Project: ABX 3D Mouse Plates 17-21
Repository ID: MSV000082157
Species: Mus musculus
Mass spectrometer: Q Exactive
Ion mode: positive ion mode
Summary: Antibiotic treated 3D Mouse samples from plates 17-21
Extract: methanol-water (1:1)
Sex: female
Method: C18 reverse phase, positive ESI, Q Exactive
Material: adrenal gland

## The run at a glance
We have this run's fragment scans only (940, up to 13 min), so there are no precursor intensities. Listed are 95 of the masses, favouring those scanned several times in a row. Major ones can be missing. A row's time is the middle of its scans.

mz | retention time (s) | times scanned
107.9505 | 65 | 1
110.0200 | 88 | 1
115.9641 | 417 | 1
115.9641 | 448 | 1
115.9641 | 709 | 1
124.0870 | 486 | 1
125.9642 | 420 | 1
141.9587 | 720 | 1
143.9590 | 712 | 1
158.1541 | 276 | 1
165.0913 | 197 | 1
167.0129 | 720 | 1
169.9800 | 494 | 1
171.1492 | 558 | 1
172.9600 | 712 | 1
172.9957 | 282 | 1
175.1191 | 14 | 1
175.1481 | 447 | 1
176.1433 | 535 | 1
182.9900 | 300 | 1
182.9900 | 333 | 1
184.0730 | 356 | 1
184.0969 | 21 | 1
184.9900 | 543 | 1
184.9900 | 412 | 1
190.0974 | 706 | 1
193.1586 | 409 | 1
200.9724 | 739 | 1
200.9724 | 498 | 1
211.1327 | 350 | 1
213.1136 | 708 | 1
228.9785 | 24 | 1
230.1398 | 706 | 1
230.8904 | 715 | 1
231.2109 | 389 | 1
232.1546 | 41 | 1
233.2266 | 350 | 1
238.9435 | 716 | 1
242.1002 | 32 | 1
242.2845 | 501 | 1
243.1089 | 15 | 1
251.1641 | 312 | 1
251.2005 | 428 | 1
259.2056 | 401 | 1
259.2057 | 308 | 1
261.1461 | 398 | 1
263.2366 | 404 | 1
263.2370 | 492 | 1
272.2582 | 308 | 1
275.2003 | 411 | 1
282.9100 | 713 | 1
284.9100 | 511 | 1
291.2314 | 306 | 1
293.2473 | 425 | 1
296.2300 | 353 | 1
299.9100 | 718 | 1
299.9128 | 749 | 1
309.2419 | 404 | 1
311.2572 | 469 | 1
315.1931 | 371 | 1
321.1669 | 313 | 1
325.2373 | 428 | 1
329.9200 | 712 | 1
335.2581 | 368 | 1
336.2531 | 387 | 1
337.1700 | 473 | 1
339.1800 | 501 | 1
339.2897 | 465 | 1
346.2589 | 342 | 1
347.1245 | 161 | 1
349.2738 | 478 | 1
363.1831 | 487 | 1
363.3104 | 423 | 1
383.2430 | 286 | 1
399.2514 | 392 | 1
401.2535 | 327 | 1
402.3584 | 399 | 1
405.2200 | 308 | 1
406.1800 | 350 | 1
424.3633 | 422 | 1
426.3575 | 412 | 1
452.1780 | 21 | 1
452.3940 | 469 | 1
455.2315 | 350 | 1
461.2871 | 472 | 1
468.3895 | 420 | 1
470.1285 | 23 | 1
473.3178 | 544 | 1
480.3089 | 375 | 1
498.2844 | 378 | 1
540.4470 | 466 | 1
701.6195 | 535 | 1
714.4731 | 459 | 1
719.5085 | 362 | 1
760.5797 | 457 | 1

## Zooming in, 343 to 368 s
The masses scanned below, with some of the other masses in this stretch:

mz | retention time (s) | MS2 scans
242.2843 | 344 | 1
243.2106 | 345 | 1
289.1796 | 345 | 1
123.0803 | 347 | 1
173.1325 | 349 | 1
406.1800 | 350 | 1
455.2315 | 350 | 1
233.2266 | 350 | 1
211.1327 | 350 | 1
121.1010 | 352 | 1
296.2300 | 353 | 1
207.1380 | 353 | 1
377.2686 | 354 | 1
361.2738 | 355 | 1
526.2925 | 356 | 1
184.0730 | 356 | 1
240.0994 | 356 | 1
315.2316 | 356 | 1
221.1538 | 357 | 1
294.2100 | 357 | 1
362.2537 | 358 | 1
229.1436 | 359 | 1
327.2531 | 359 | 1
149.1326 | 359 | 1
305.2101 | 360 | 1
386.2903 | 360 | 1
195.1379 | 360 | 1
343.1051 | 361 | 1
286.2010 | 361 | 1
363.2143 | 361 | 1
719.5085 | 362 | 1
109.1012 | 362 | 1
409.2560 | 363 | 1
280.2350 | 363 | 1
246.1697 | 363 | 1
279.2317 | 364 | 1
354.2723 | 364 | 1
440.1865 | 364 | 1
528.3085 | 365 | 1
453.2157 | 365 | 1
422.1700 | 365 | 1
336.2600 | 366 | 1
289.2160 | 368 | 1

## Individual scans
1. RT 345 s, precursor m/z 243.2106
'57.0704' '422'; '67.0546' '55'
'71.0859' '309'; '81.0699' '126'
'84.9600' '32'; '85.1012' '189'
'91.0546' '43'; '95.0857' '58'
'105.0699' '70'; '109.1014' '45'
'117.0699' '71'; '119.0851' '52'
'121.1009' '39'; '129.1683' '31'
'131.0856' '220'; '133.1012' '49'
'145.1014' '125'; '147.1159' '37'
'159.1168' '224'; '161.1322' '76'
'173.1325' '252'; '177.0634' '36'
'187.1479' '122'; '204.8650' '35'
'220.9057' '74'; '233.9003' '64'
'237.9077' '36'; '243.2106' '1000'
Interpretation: The ion is C18H27+.
Peak assignments: 243.2106 C18H27+ precursor; 187.1479 C14H19+; 173.1325 C13H17+; 161.1322 C12H17+; 159.1168 C12H15+; 147.1159 C11H15+; 145.1014 C11H13+; 133.1012 C10H13+; 131.0856 C10H11+; 121.1009 C9H13+; 119.0851 C9H11+; 117.0699 C9H9+; 109.1014 C8H13+; 105.0699 C8H9+; 95.0857 C7H11+; 91.0546 C7H7+; 85.1012 C6H13+; 81.0699 C6H9+; 71.0859 C5H11+; 67.0546 C5H7+; 57.0704 C4H9+

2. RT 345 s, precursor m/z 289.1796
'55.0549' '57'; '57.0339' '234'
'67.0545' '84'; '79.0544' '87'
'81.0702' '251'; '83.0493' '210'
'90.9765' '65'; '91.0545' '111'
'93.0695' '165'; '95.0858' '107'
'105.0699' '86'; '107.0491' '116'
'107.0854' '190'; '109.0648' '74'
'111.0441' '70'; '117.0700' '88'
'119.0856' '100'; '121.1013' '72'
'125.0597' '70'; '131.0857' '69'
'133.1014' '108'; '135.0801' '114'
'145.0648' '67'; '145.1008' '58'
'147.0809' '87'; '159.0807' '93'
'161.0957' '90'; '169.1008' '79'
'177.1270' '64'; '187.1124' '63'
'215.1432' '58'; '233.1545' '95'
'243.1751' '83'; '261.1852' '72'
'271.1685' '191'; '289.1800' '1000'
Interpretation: The ion is C18H25O3+.
Peak assignments: 289.1800 C18H25O3+ precursor; 271.1685 C18H23O2+; 261.1852 C17H25O2+; 243.1751 C17H23O+; 233.1545 C15H21O2+; 215.1432 C15H19O+; 187.1124 C13H15O+; 177.1270 C12H17O+; 169.1008 C13H13+; 161.0957 C11H13O+; 159.0807 C11H11O+; 147.0809 C10H11O+; 145.1008 C11H13+; 145.0648 C10H9O+; 135.0801 C9H11O+; 133.1014 C10H13+; 131.0857 C10H11+; 125.0597 C7H9O2+; 121.1013 C9H13+; 119.0856 C9H11+; 117.0700 C9H9+; 111.0441 C6H7O2+; 109.0648 C7H9O+; 107.0854 C8H11+; 107.0491 C7H7O+; 105.0699 C8H9+; 95.0858 C7H11+; 93.0695 C7H9+; 91.0545 C7H7+; 83.0493 C5H7O+; 81.0702 C6H9+; 79.0544 C6H7+; 67.0545 C5H7+; 57.0339 C3H5O+; 55.0549 C4H7+

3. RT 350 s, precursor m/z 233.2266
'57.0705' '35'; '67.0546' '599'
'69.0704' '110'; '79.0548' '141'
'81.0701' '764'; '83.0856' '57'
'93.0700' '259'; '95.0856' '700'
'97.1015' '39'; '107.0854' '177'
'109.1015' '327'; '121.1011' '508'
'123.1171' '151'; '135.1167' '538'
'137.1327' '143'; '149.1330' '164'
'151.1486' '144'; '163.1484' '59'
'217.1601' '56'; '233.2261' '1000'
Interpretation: The ion is C17H29+.
Peak assignments: 233.2261 C17H29+ precursor; 163.1484 C12H19+; 151.1486 C11H19+; 149.1330 C11H17+; 137.1327 C10H17+; 135.1167 C10H15+; 123.1171 C9H15+; 121.1011 C9H13+; 109.1015 C8H13+; 107.0854 C8H11+; 97.1015 C7H13+; 95.0856 C7H11+; 93.0700 C7H9+; 83.0856 C6H11+; 81.0701 C6H9+; 79.0548 C6H7+; 69.0704 C5H9+; 67.0546 C5H7+; 57.0705 C4H9+

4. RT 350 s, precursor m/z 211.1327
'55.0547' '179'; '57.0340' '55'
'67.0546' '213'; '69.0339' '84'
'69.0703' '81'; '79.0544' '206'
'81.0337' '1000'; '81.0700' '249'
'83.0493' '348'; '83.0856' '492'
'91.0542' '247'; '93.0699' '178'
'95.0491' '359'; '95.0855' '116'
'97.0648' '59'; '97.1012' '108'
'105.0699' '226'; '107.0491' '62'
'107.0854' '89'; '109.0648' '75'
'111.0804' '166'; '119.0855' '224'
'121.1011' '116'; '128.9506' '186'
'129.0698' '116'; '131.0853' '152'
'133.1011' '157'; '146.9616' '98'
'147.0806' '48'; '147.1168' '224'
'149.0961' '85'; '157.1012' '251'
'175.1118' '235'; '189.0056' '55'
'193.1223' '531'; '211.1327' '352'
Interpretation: The ion is C12H19O3+.
Peak assignments: 211.1327 C12H19O3+ precursor; 193.1223 C12H17O2+; 175.1118 C12H15O+; 157.1012 C12H13+; 149.0961 C10H13O+; 147.1168 C11H15+; 147.0806 C10H11O+; 133.1011 C10H13+; 131.0853 C10H11+; 129.0698 C10H9+; 121.1011 C9H13+; 119.0855 C9H11+; 111.0804 C7H11O+; 109.0648 C7H9O+; 107.0854 C8H11+; 107.0491 C7H7O+; 105.0699 C8H9+; 97.1012 C7H13+; 97.0648 C6H9O+; 95.0855 C7H11+; 95.0491 C6H7O+; 93.0699 C7H9+; 91.0542 C7H7+; 83.0856 C6H11+; 83.0493 C5H7O+; 81.0700 C6H9+; 81.0337 C5H5O+; 79.0544 C6H7+; 69.0703 C5H9+; 69.0339 C4H5O+; 67.0546 C5H7+; 57.0340 C3H5O+; 55.0547 C4H7+

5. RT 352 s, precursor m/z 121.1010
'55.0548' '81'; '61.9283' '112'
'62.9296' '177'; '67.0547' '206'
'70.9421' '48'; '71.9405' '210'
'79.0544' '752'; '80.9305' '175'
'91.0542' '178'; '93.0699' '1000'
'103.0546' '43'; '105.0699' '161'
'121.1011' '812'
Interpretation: The ion is C9H13+. May be an in-source fragment.
Peak assignments: 121.1011 C9H13+ precursor; 105.0699 C8H9+; 93.0699 C7H9+; 91.0542 C7H7+; 79.0544 C6H7+; 67.0547 C5H7+; 55.0548 C4H7+

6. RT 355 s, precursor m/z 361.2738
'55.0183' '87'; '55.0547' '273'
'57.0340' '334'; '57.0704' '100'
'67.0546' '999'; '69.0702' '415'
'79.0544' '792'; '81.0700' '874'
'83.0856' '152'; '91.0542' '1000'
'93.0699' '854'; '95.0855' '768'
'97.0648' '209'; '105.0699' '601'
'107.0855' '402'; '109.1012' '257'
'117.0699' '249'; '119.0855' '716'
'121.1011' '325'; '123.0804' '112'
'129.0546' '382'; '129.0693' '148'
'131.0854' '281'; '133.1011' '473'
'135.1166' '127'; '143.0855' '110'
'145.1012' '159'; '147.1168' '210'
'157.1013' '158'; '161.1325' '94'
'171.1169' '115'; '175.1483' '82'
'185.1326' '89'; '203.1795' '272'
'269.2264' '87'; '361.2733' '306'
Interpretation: The ion is C23H37O3+.
Peak assignments: 361.2733 C23H37O3+ precursor; 269.2264 C20H29+; 203.1795 C15H23+; 185.1326 C14H17+; 175.1483 C13H19+; 171.1169 C13H15+; 161.1325 C12H17+; 157.1013 C12H13+; 147.1168 C11H15+; 145.1012 C11H13+; 143.0855 C11H11+; 135.1166 C10H15+; 133.1011 C10H13+; 131.0854 C10H11+; 129.0693 C10H9+; 129.0546 C6H9O3+; 123.0804 C8H11O+; 121.1011 C9H13+; 119.0855 C9H11+; 117.0699 C9H9+; 109.1012 C8H13+; 107.0855 C8H11+; 105.0699 C8H9+; 97.0648 C6H9O+; 95.0855 C7H11+; 93.0699 C7H9+; 91.0542 C7H7+; 83.0856 C6H11+; 81.0700 C6H9+; 79.0544 C6H7+; 69.0702 C5H9+; 67.0546 C5H7+; 57.0704 C4H9+; 57.0340 C3H5O+; 55.0547 C4H7+; 55.0183 C3H3O+

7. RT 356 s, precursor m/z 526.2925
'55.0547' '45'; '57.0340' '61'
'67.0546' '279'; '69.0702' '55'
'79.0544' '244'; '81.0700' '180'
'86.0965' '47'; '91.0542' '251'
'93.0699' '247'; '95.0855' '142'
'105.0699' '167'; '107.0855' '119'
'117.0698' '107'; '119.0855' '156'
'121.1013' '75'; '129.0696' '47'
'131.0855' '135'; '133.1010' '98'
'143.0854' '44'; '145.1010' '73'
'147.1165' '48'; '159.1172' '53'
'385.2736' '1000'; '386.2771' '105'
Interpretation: Fragments are those of a lysophosphatidylethanolamine. Mass fits LPE 22:6, C27H44NO7P, as [M+H]+.
Peak assignments: 385.2736 C25H37O3+; 159.1172 C12H15+; 147.1165 C11H15+; 145.1010 C11H13+; 143.0854 C11H11+; 133.1010 C10H13+; 131.0855 C10H11+; 129.0696 C10H9+; 121.1013 C9H13+; 119.0855 C9H11+; 117.0698 C9H9+; 107.0855 C8H11+; 105.0699 C8H9+; 95.0855 C7H11+; 93.0699 C7H9+; 91.0542 C7H7+; 81.0700 C6H9+; 79.0544 C6H7+; 69.0702 C5H9+; 67.0546 C5H7+; 57.0340 C3H5O+; 55.0547 C4H7+

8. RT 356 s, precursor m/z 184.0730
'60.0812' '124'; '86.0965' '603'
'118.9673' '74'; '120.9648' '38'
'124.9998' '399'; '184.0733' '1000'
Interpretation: The ion is C5H15NO4P+.
Peak assignments: 184.0733 C5H15NO4P+ precursor; 124.9998 C2H6O4P+; 86.0965 C5H12N+; 60.0812 C3H10N+

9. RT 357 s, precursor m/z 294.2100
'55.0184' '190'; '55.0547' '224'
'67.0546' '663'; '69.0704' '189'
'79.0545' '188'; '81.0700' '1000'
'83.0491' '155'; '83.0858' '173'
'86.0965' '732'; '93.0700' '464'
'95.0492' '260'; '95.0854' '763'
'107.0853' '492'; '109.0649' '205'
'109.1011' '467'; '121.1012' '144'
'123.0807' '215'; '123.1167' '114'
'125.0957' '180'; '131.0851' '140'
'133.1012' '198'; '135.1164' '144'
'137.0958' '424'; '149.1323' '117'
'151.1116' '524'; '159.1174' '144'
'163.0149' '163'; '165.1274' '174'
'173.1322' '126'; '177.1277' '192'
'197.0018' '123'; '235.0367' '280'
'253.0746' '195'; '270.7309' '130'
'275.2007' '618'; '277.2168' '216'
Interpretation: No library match. Tentative formulas, best first: C14H32NO3S+ 0.14. Fragments with one fitting formula: 93.0700 C7H9+, 86.0965 C5H12N+, 83.0858 C6H11+, 83.0491 C5H7O+, 81.0700 C6H9+, 79.0545 C6H7+, 69.0704 C5H9+, 67.0546 C5H7+, 55.0547 C4H7+, 55.0184 C3H3O+.

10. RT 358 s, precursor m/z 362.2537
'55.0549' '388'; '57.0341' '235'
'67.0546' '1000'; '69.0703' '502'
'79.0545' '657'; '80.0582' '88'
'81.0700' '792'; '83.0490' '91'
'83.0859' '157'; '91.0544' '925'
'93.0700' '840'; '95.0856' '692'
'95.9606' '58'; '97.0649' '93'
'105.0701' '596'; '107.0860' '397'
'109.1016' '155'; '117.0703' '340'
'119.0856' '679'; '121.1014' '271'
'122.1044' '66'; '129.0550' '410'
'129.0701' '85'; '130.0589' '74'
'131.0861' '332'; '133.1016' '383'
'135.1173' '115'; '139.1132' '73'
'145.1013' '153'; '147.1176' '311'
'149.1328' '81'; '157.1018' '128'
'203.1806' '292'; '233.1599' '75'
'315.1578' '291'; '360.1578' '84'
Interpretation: Tentative composition C18H36NO6+. This scan alone may not settle the call.
Peak assignments: 157.1018 C12H13+; 149.1328 C11H17+; 147.1176 C11H15+; 145.1013 C11H13+; 135.1173 C10H15+; 133.1016 C10H13+; 131.0861 C10H11+; 129.0701 C10H9+; 129.0550 C6H9O3+; 121.1014 C9H13+; 119.0856 C9H11+; 117.0703 C9H9+; 109.1016 C8H13+; 107.0860 C8H11+; 105.0701 C8H9+; 97.0649 C6H9O+; 95.0856 C7H11+; 93.0700 C7H9+; 91.0544 C7H7+; 83.0859 C6H11+; 83.0490 C5H7O+; 81.0700 C6H9+; 79.0545 C6H7+; 69.0703 C5H9+; 67.0546 C5H7+; 57.0341 C3H5O+; 55.0549 C4H7+

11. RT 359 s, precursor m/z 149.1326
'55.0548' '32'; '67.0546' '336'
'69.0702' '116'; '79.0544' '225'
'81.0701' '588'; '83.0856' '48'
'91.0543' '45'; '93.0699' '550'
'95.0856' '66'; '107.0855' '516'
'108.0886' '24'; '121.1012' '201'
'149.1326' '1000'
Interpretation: The ion is C11H17+.
Peak assignments: 149.1326 C11H17+ precursor; 121.1012 C9H13+; 107.0855 C8H11+; 95.0856 C7H11+; 93.0699 C7H9+; 91.0543 C7H7+; 83.0856 C6H11+; 81.0701 C6H9+; 79.0544 C6H7+; 69.0702 C5H9+; 67.0546 C5H7+; 55.0548 C4H7+

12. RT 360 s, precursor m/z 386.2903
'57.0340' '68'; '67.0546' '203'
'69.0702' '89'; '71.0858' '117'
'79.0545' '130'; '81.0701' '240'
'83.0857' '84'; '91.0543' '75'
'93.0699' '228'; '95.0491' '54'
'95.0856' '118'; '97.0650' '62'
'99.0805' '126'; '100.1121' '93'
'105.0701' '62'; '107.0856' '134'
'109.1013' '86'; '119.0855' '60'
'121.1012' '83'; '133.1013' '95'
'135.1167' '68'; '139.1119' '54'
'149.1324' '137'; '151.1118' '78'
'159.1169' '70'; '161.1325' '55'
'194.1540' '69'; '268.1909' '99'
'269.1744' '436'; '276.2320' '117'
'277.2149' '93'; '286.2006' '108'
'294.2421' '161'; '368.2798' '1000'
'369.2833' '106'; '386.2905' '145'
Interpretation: Likely formula C21H39NO5 ([M+H]+, ion C21H40NO5+).
Peak assignments: 386.2905 C21H40NO5+ precursor; 368.2798 C21H38NO4+; 294.2421 C18H32NO2+; 286.2006 C15H28NO4+; 276.2320 C18H30NO+; 269.1744 C15H25O4+; 268.1909 C15H26NO3+; 194.1540 C12H20NO+; 161.1325 C12H17+; 159.1169 C12H15+; 151.1118 C10H15O+; 149.1324 C11H17+; 139.1119 C9H15O+; 135.1167 C10H15+; 133.1013 C10H13+; 121.1012 C9H13+; 119.0855 C9H11+; 109.1013 C8H13+; 107.0856 C8H11+; 105.0701 C8H9+; 100.1121 C6H14N+; 99.0805 C6H11O+; 97.0650 C6H9O+; 95.0856 C7H11+; 95.0491 C6H7O+; 93.0699 C7H9+; 91.0543 C7H7+; 83.0857 C6H11+; 81.0701 C6H9+; 79.0545 C6H7+; 71.0858 C5H11+; 69.0702 C5H9+; 67.0546 C5H7+; 57.0340 C3H5O+

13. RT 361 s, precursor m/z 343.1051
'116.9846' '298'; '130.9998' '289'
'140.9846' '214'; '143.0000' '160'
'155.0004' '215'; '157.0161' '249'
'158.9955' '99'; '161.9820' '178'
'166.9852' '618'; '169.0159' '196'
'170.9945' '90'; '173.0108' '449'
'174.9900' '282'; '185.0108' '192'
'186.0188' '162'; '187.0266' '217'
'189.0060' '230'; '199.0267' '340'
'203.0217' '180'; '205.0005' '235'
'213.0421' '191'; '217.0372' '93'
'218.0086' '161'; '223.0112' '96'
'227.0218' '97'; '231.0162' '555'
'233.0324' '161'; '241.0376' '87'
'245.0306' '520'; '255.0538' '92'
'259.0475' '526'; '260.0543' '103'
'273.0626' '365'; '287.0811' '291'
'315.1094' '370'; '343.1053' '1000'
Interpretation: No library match. Tentative formulas, best first: C14H20N2O6P+ 0.34. Mass differences fit CO to 315.1094.

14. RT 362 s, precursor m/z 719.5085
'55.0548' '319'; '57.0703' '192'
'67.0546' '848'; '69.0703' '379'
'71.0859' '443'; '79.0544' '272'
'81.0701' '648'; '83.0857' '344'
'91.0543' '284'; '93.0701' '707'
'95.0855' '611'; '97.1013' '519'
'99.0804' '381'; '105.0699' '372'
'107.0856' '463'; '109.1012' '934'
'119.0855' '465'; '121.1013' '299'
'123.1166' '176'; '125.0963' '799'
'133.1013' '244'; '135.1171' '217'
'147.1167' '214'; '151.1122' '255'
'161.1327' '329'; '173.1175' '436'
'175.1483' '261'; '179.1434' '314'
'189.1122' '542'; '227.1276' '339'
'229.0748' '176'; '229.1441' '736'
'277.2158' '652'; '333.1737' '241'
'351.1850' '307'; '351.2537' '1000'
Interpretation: Tentative composition C42H71O9+. This ion alone may not settle the call.
Peak assignments: 351.2537 C21H35O4+; 277.2158 C18H29O2+; 229.1441 C12H21O4+; 227.1276 C12H19O4+; 189.1122 C9H17O4+; 179.1434 C12H19O+; 175.1483 C13H19+; 173.1175 C9H17O3+; 161.1327 C12H17+; 151.1122 C10H15O+; 147.1167 C11H15+; 135.1171 C10H15+; 133.1013 C10H13+; 125.0963 C8H13O+; 123.1166 C9H15+; 121.1013 C9H13+; 119.0855 C9H11+; 109.1012 C8H13+; 107.0856 C8H11+; 105.0699 C8H9+; 99.0804 C6H11O+; 97.1013 C7H13+; 95.0855 C7H11+; 93.0701 C7H9+; 91.0543 C7H7+; 83.0857 C6H11+; 81.0701 C6H9+; 79.0544 C6H7+; 71.0859 C5H11+; 69.0703 C5H9+; 67.0546 C5H7+; 57.0703 C4H9+; 55.0548 C4H7+

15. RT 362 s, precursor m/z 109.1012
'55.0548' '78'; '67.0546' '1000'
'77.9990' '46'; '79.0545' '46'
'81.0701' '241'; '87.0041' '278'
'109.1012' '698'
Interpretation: The ion is C8H13+.
Peak assignments: 109.1012 C8H13+ precursor; 81.0701 C6H9+; 79.0545 C6H7+; 67.0546 C5H7+; 55.0548 C4H7+

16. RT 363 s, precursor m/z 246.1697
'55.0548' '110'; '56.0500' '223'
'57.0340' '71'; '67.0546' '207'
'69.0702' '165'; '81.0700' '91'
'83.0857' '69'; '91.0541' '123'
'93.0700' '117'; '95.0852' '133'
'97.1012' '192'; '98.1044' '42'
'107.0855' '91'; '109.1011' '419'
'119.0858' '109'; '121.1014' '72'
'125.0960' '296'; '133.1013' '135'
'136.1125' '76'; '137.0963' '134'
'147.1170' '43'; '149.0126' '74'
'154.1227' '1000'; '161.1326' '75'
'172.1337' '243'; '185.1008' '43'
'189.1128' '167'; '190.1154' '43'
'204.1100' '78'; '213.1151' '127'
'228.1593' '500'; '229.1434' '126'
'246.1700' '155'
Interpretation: The ion is C12H24NO4+.
Peak assignments: 246.1700 C12H24NO4+ precursor; 229.1434 C12H21O4+; 228.1593 C12H22NO3+; 189.1128 C9H17O4+; 172.1337 C9H18NO2+; 154.1227 C9H16NO+; 147.1170 C11H15+; 137.0963 C9H13O+; 136.1125 C9H14N+; 133.1013 C10H13+; 125.0960 C8H13O+; 121.1014 C9H13+; 119.0858 C9H11+; 109.1011 C8H13+; 107.0855 C8H11+; 97.1012 C7H13+; 95.0852 C7H11+; 93.0700 C7H9+; 91.0541 C7H7+; 83.0857 C6H11+; 81.0700 C6H9+; 69.0702 C5H9+; 67.0546 C5H7+; 57.0340 C3H5O+; 56.0500 C3H6N+; 55.0548 C4H7+

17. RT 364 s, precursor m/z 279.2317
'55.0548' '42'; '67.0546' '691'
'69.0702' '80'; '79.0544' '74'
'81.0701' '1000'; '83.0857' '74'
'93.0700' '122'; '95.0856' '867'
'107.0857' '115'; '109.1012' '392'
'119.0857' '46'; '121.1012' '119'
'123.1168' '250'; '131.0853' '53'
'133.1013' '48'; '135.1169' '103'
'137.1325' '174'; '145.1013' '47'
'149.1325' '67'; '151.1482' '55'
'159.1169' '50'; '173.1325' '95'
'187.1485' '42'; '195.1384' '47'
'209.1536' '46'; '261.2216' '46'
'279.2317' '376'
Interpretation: The ion is C18H31O2+. Class: Fatty Acyls.
Peak assignments: 279.2317 C18H31O2+ precursor; 261.2216 C18H29O+; 209.1536 C13H21O2+; 195.1384 C12H19O2+; 151.1482 C11H19+; 149.1325 C11H17+; 145.1013 C11H13+; 137.1325 C10H17+; 135.1169 C10H15+; 133.1013 C10H13+; 131.0853 C10H11+; 123.1168 C9H15+; 121.1012 C9H13+; 119.0857 C9H11+; 109.1012 C8H13+; 107.0857 C8H11+; 95.0856 C7H11+; 93.0700 C7H9+; 83.0857 C6H11+; 81.0701 C6H9+; 79.0544 C6H7+; 69.0702 C5H9+; 67.0546 C5H7+; 55.0548 C4H7+

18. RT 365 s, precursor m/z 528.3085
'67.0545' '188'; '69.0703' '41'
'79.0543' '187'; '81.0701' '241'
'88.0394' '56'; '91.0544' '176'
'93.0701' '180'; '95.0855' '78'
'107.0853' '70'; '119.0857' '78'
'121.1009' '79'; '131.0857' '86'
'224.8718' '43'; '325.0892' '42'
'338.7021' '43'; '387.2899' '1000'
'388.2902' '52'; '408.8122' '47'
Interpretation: Fragments are those of a lysophosphatidylethanolamine. Mass fits LPE 22:5, C27H46NO7P, as [M+H]+.
Peak assignments: 387.2899 C25H39O3+; 131.0857 C10H11+; 121.1009 C9H13+; 119.0857 C9H11+; 107.0853 C8H11+; 95.0855 C7H11+; 93.0701 C7H9+; 91.0544 C7H7+; 88.0394 C3H6NO2+; 81.0701 C6H9+; 79.0543 C6H7+; 69.0703 C5H9+; 67.0545 C5H7+

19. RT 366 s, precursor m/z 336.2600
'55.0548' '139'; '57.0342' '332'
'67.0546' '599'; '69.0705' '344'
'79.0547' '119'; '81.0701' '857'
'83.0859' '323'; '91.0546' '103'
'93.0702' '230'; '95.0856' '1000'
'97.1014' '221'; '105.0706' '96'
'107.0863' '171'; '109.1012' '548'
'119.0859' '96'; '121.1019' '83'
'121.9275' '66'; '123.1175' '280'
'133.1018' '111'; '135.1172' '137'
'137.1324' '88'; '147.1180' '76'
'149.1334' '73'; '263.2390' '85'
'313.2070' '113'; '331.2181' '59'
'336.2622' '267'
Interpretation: Tentative composition C21H35O3+. What was isolated is the M+1 isotope of that ion.

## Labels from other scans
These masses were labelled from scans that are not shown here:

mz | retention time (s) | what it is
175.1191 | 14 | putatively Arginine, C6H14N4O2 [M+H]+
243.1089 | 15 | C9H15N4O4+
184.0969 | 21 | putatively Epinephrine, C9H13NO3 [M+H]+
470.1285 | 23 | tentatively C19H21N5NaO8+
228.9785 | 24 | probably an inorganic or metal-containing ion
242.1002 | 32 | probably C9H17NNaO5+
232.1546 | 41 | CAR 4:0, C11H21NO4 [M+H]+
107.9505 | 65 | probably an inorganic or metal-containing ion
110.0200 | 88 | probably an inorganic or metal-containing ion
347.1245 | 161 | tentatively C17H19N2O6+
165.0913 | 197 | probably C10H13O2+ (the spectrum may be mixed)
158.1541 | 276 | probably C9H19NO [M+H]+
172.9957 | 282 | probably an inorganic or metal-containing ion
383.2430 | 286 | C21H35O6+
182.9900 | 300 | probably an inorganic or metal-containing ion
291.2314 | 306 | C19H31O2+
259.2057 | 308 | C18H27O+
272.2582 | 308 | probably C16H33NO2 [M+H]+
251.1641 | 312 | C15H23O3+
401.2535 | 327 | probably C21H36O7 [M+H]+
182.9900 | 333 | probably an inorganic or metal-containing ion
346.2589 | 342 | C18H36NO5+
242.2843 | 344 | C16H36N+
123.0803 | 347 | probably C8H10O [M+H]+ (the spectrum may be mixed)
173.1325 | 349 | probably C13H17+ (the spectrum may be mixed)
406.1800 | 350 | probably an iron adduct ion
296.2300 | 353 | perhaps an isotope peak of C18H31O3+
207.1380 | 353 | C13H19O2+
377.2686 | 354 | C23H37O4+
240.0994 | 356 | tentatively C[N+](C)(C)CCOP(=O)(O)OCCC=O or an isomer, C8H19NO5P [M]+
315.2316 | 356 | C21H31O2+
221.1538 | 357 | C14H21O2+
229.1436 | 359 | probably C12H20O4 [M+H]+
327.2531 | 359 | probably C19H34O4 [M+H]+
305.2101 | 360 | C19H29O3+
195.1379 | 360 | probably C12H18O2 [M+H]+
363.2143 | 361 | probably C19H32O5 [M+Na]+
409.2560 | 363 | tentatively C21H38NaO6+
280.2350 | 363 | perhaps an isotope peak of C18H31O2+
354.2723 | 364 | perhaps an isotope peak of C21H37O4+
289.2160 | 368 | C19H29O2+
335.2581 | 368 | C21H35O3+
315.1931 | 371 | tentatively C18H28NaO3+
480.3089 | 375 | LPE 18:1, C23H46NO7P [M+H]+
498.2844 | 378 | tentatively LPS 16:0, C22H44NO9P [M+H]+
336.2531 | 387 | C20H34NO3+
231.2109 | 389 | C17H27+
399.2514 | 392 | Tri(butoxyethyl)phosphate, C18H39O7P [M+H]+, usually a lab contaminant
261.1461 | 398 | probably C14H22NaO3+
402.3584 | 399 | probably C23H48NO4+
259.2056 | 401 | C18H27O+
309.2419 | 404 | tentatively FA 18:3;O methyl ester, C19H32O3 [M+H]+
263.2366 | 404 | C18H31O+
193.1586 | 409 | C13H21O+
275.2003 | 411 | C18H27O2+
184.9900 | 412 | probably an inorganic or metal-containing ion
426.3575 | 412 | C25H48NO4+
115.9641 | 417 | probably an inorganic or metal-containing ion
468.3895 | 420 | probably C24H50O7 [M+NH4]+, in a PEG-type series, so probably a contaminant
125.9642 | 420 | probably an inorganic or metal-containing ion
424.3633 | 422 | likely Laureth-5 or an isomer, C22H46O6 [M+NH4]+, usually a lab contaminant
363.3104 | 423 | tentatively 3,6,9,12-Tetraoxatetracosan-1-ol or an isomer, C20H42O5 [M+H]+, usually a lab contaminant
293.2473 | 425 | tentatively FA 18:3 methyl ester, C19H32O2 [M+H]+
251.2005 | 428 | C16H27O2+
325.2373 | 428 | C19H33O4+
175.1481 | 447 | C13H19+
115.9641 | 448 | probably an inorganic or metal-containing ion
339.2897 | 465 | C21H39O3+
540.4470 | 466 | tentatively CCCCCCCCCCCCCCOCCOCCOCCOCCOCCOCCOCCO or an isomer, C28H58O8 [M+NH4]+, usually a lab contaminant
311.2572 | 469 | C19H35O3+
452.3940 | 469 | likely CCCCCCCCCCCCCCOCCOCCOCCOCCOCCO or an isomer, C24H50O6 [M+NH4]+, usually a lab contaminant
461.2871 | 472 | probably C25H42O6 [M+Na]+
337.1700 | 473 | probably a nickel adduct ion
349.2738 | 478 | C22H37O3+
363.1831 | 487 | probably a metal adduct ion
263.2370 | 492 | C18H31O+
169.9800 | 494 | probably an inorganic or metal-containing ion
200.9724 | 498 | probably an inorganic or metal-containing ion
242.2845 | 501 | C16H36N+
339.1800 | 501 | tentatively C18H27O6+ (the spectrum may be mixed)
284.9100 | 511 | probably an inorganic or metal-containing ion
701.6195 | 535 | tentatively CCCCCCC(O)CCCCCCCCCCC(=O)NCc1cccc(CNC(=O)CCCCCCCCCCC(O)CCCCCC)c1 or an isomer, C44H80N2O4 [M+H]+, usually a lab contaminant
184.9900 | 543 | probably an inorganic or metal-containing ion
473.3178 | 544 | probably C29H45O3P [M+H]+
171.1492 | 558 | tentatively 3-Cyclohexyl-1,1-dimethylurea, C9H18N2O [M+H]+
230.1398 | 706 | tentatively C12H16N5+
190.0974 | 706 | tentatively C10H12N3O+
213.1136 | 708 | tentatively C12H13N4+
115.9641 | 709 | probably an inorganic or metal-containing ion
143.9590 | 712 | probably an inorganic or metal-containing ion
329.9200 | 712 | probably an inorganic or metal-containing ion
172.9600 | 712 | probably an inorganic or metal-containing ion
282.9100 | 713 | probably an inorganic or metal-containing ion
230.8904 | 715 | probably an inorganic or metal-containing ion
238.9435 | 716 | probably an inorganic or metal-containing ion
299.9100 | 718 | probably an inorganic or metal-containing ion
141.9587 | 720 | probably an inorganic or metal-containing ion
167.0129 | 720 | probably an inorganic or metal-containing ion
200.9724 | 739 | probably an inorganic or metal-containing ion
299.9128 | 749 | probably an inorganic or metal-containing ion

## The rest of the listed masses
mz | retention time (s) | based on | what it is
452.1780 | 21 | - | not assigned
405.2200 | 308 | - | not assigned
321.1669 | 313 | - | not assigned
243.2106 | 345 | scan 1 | C18H27+
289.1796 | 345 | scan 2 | C18H25O3+
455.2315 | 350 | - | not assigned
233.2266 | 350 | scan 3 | C17H29+
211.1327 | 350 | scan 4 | C12H19O3+
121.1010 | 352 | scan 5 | C9H13+
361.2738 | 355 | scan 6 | C23H37O3+
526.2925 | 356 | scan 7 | LPE 22:6, C27H44NO7P [M+H]+
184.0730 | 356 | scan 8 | C5H15NO4P+
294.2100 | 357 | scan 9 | not assigned
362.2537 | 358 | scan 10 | tentatively C18H36NO6+
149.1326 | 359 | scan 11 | C11H17+
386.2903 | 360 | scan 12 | probably C21H39NO5 [M+H]+
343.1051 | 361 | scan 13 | not assigned
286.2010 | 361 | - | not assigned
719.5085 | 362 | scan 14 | tentatively C42H71O9+
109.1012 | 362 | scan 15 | C8H13+
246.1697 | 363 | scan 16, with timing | probably [M+NH4]+ of the molecule that gives 229.1436 (C12H20O4)
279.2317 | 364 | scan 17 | C18H31O2+
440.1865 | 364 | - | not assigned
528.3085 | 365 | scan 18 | LPE 22:5, C27H46NO7P [M+H]+
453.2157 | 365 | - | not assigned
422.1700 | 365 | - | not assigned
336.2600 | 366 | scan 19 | perhaps an isotope peak of C21H35O3+
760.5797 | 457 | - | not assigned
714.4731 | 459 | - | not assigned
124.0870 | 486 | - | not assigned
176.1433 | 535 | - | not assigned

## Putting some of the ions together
- At 359 s, 2 masses probably come from one molecule, C12H20O4: 229.1436 [M+H]+ and 246.1697 [M+NH4]+.